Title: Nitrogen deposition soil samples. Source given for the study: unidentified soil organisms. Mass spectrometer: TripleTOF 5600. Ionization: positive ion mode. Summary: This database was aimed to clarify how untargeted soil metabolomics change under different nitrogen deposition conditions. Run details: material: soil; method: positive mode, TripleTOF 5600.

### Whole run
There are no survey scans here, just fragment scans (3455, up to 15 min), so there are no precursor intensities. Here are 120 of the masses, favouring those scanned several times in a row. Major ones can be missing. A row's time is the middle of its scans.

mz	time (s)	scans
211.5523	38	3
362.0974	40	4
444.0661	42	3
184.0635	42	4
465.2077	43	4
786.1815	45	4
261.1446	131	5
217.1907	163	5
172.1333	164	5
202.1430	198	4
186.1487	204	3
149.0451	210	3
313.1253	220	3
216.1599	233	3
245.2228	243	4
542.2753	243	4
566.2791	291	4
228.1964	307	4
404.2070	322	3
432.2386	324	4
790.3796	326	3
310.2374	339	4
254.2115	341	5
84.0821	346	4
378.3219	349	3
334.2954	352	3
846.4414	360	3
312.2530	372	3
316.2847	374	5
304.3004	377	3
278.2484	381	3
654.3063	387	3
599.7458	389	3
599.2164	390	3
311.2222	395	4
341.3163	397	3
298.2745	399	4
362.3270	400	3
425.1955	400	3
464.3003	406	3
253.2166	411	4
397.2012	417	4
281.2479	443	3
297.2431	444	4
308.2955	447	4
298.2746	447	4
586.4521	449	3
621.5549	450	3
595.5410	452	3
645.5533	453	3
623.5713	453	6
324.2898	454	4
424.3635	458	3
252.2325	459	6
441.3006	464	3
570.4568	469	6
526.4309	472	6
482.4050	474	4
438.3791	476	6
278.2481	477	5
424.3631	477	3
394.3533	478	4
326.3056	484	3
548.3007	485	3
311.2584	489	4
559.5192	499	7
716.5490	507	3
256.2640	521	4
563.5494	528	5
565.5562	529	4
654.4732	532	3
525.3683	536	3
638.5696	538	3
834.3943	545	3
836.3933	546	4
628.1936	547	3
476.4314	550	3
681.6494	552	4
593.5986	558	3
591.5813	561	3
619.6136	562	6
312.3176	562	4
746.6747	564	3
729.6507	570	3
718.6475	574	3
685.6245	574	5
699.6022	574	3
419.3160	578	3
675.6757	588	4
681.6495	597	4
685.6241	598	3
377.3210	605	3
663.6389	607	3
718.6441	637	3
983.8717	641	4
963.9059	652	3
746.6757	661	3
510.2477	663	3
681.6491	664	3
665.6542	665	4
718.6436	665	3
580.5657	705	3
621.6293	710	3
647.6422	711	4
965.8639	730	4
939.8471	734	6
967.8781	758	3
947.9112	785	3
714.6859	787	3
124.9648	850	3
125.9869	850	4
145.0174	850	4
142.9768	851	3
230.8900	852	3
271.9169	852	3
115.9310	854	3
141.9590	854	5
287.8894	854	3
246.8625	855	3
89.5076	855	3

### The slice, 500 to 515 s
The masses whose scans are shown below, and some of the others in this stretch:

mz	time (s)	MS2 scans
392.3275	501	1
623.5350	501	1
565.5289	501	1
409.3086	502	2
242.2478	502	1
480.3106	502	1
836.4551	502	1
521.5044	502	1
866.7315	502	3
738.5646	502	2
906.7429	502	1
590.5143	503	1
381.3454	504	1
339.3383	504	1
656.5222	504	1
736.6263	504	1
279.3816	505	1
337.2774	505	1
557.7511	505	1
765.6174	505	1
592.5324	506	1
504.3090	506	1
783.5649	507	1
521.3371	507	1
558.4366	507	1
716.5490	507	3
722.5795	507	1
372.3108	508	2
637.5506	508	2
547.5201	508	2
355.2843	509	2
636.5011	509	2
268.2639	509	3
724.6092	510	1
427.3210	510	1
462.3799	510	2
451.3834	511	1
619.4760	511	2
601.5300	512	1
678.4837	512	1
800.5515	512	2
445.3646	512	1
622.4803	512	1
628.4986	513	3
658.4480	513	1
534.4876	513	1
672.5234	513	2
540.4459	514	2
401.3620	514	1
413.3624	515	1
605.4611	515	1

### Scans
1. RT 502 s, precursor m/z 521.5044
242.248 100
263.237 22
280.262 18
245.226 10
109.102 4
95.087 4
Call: Tentative formulas, best first: C33H65N2O2+ 0.45.

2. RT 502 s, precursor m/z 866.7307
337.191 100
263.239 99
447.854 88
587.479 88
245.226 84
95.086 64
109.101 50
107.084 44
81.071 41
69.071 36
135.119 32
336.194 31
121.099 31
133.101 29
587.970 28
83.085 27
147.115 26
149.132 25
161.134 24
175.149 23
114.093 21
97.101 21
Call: Low-mass fragments fit 161.134 C12H17+, 114.093 C6H12NO+, 97.101 C7H13+, 95.086 C7H11+, 83.085 C6H11+, 81.071 C6H9+, 69.071 C5H9+.

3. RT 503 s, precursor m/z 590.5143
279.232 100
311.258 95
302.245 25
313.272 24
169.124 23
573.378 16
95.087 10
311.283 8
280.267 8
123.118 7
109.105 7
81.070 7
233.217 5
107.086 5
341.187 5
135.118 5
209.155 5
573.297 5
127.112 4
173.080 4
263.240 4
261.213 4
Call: Tentative formulas, best first: C37H68NO4+ 0.69. Top candidate: [M+NH4]+ of C37H64O4. Assuming C37H68NO4+: peaks explained: 313.272 C19H37O3+, 311.258 C19H35O3+, 279.232 C18H31O2+, 209.155 C13H21O2+, 169.124 C10H17O2+, 135.118 C10H15+, 127.112 C8H15O+, 123.118 C9H15+, 107.086 C8H11+, 81.070 C6H9+.

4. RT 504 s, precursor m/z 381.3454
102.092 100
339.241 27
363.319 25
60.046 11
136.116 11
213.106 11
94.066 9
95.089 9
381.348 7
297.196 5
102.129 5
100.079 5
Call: Low-mass fragments fit 102.129 C6H16N+, 94.066 C6H8N+. Tentative formulas, best first: C23H45N2O2+ 0.10.

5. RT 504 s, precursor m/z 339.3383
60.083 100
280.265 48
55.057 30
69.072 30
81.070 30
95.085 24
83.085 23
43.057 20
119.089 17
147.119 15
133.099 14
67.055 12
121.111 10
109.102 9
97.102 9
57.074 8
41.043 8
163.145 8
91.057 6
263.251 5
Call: Tentative composition C21H43N2O+. Much of the strong signal is not assigned to this ion.

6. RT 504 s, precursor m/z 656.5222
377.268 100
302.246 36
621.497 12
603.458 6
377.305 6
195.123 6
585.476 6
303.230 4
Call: Tentative formulas, best first: C36H70N3O7+ 0.31.

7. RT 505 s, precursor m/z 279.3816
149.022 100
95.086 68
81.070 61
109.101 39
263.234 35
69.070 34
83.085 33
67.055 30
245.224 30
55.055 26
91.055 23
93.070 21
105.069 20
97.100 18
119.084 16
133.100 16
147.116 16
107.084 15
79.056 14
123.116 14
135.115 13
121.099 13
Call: Low-mass fragments fit 69.070 C5H9+, 67.055 C5H7+, 55.055 C4H7+.

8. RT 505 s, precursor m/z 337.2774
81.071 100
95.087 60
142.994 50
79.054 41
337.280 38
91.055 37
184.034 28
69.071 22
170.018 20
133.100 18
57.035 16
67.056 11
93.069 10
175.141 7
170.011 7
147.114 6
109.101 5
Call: Low-mass fragments fit 109.101 C8H13+, 95.087 C7H11+, 91.055 C7H7+, 81.071 C6H9+, 69.071 C5H9+, 57.035 C3H5O+. Commonly read as 91.055 (benzyl or tropylium), though other structures fit.

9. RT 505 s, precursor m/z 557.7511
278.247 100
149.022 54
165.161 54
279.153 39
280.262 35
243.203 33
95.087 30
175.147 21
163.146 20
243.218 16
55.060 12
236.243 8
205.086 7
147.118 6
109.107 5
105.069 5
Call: Low-mass fragments fit 147.118 C11H15+, 95.087 C7H11+.

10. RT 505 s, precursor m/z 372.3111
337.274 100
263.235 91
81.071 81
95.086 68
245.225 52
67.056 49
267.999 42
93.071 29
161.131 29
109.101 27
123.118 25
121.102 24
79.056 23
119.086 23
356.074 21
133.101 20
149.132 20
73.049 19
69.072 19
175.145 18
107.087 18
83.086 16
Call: [M+NH4]+ of MG 18:2, C21H38O4. Confidence 0.97.
Peaks:
- 337.274 = C21H37O3+
- 263.235 = C18H31O+
- 245.225 = C18H29+
- 149.132 = C11H17+
- 133.101 = C10H13+
- 123.118 = C9H15+
- 121.102 = C9H13+
- 119.086 = C9H11+
- 109.101 = C8H13+
- 107.087 = C8H11+
- 95.086 = C7H11+
- 93.071 = C7H9+
- 83.086 = C6H11+
- 81.071 = C6H9+

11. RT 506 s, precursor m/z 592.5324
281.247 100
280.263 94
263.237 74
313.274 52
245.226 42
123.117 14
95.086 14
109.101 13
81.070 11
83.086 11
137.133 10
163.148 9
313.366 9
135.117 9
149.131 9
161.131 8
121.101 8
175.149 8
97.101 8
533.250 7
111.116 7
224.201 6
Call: Low-mass fragments fit 123.117 C9H15+, 111.116 C8H15+, 109.101 C8H13+, 97.101 C7H13+, 95.086 C7H11+, 83.086 C6H11+, 81.070 C6H9+. Tentative formulas, best first: C37H70NO4+ 0.50.

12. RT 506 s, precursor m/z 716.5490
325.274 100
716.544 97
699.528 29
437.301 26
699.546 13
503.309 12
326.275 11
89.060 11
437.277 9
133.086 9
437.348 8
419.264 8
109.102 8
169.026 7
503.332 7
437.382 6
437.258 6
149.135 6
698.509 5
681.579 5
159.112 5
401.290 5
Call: Losses from the precursor: NH3 to 699.528. Low-mass fragments fit 109.102 C8H13+, 89.060 C4H9O2+.

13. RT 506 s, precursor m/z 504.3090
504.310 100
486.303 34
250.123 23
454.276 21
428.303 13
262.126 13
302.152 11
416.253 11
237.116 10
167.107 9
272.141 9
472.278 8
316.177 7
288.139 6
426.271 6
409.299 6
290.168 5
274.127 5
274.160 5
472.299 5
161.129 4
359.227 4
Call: Losses from the precursor: H2O to 486.303.

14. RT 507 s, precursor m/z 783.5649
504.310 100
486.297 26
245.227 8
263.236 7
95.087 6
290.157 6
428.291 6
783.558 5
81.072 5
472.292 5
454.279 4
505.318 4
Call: Tentative composition C43H80N2O8P+. Confidence 0.57.
Peaks:
- 783.558 = C43H80N2O8P+ precursor
- 504.310 = C25H47NO7P+
- 486.297 = C25H45NO6P+
- 428.291 = C23H43NO4P+
- 290.157 = C20H20NO+
- 245.227 = C18H29+
- 95.087 = C7H11+

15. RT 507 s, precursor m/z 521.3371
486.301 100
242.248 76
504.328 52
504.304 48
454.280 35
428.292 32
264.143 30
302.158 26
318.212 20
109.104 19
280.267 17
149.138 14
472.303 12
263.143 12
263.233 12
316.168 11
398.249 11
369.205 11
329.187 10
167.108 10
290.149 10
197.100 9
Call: Losses from the precursor: H2O + NH3 to 486.301.

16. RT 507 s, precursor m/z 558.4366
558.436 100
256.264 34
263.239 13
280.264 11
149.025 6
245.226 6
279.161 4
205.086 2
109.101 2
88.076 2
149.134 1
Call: Tentative formulas, best first: C31H60NO7+ 0.61. Assuming C31H60NO7+: fragment formulas: 280.264 C18H34NO+, 279.161 C16H23O4+, 263.239 C18H31O+, 256.264 C16H34NO+, 245.226 C18H29+, 205.086 C12H13O3+, 149.025 C8H5O3+, 109.101 C8H13+, 88.076 C4H10NO+.

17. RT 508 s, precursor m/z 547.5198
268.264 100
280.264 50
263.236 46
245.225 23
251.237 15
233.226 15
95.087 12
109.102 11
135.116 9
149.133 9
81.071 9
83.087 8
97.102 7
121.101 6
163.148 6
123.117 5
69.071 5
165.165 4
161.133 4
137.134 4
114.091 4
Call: Tentative formulas, best first: C35H67N2O2+ 0.59. Assuming C35H67N2O2+: assigned product ions: 280.264 C18H34NO+, 268.264 C17H34NO+, 263.236 C18H31O+, 251.237 C17H31O+, 245.225 C18H29+, 233.226 C17H29+, 165.165 C12H21+, 163.148 C12H19+, 161.133 C12H17+, 149.133 C11H17+, 137.134 C10H17+, 135.116 C10H15+, 123.117 C9H15+, 121.101 C9H13+, 114.091 C6H12NO+, 109.102 C8H13+, 97.102 C7H13+, 95.087 C7H11+, 83.087 C6H11+, 81.071 C6H9+, 69.071 C5H9+.

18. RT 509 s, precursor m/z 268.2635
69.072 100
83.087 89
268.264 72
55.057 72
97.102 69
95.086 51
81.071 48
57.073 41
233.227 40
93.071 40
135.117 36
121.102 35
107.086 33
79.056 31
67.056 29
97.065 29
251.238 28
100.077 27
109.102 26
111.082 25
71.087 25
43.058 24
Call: Ion formula C17H34NO+; adduct and structure open. Confidence 1.00.
Peaks:
- 268.264 = C17H34NO+ precursor
- 251.238 = C17H31O+
- 233.227 = C17H29+
- 135.117 = C10H15+
- 121.102 = C9H13+
- 111.082 = C7H11O+
- 109.102 = C8H13+
- 107.086 = C8H11+
- 100.077 = C5H10NO+
- 97.102 = C7H13+
- 97.065 = C6H9O+
- 95.086 = C7H11+
- 93.071 = C7H9+
- 83.087 = C6H11+
- 81.071 = C6H9+
- 67.056 = C5H7+

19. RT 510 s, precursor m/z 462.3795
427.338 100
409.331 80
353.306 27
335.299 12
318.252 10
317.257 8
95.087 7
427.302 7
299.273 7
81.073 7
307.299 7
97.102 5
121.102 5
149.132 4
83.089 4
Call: Tentative composition C25H52NO6+. Another ion of the same compound would help confirm this.

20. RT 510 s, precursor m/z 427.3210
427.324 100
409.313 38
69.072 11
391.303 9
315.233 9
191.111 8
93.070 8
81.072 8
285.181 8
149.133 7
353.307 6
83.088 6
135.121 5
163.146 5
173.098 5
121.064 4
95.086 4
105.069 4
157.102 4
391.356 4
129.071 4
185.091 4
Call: Tentative composition C28H43O3+. Confidence 0.86.
Peaks:
- 427.324 = C28H43O3+ precursor
- 409.313 = C28H41O2+
- 391.303 = C28H39O+
- 315.233 = C21H31O2+
- 173.098 = C12H13O+
- 157.102 = C12H13+
- 149.133 = C11H17+
- 129.071 = C10H9+
- 121.064 = C8H9O+
- 105.069 = C8H9+
- 95.086 = C7H11+
- 93.070 = C7H9+
- 81.072 = C6H9+

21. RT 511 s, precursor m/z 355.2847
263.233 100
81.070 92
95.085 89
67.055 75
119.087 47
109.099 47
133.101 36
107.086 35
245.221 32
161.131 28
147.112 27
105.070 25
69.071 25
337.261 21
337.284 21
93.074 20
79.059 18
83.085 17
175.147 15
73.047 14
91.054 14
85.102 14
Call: Appears at about the same time as scan 10, and the two masses fit one molecule, C21H38O4, as [M+NH4]+ there and [M+H]+ here. That would make the ion C21H39O4+.
Peaks:
- 133.101 = C10H13+
- 119.087 = C9H11+
- 107.086 = C8H11+
- 105.070 = C8H9+
- 95.085 = C7H11+
- 91.054 = C7H7+
- 85.102 = C6H13+
- 83.085 = C6H11+
- 81.070 = C6H9+
- 69.071 = C5H9+
- 67.055 = C5H7+

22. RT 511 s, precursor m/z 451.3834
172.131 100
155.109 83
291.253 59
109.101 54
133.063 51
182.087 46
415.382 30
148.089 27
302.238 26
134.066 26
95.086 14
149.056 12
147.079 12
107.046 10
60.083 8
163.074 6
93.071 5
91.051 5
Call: Low-mass fragments fit 109.101 C8H13+, 95.086 C7H11+.

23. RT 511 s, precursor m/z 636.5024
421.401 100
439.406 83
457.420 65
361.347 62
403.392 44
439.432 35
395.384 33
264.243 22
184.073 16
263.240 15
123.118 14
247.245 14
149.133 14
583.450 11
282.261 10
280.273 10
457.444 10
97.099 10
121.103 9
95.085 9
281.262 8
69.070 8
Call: Ion formula C34H70NO9+; adduct and structure open.

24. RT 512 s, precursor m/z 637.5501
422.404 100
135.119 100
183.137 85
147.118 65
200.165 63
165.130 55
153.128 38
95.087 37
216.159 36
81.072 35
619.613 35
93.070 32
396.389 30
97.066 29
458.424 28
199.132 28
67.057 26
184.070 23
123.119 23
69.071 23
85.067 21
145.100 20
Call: Tentative composition C38H73N2O5+. A better scan would help confirm this. Confidence 0.78.
Peaks:
- 422.404 = C27H52NO2+
- 216.159 = C11H22NO3+
- 200.165 = C11H22NO2+
- 199.132 = C11H19O3+
- 183.137 = C11H19O2+
- 153.128 = C10H17O+
- 147.118 = C11H15+
- 145.100 = C11H13+
- 97.066 = C6H9O+
- 93.070 = C7H9+
- 69.071 = C5H9+

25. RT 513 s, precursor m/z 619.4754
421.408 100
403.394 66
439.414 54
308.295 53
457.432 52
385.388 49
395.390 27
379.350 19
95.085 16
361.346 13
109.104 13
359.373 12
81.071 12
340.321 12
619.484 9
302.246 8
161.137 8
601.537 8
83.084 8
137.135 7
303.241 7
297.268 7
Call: Ion formula C34H67O9+; adduct and structure open. A better scan would help confirm this.

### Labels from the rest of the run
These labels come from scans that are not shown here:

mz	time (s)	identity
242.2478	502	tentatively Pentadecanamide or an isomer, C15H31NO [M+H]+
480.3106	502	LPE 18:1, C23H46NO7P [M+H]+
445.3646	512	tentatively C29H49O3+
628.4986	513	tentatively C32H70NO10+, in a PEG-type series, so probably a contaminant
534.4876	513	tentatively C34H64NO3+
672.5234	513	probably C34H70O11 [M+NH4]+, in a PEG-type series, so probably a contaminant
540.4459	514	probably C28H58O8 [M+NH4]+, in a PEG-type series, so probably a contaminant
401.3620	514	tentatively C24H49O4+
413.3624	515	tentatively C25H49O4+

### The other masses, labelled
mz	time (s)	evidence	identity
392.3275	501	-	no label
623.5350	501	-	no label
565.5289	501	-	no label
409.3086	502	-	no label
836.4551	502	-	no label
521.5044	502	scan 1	no label
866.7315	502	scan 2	no label
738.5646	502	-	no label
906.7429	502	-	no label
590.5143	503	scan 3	no label
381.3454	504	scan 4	no label
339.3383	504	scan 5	tentatively C21H43N2O+ (the spectrum may be mixed)
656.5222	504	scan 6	no label
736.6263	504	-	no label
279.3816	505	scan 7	no label
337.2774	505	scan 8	no label
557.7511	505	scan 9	no label
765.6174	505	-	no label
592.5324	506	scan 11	no label
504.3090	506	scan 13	no label
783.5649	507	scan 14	tentatively C43H80N2O8P+
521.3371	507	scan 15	no label
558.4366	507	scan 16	no label
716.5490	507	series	likely a PEG-type polymer or detergent, one of a series 44.026 Da apart in neutral mass
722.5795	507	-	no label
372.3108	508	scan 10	MG 18:2, C21H38O4 [M+NH4]+
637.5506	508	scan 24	tentatively C38H73N2O5+
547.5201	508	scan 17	no label
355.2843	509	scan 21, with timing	probably [M+H]+ of the molecule that gives 372.3108 (MG 18:2)
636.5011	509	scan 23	probably C34H70NO9+
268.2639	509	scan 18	C17H34NO+
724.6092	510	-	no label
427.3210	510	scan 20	tentatively C28H43O3+
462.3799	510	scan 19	tentatively C25H52NO6+
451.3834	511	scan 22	no label
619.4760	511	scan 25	probably C34H67O9+
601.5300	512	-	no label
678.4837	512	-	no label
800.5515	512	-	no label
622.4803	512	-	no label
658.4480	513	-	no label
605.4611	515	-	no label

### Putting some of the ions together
- At 508 s, 2 masses probably come from one molecule, MG 18:2 (C21H38O4): 372.3108 [M+NH4]+ and 355.2843 [M+H]+.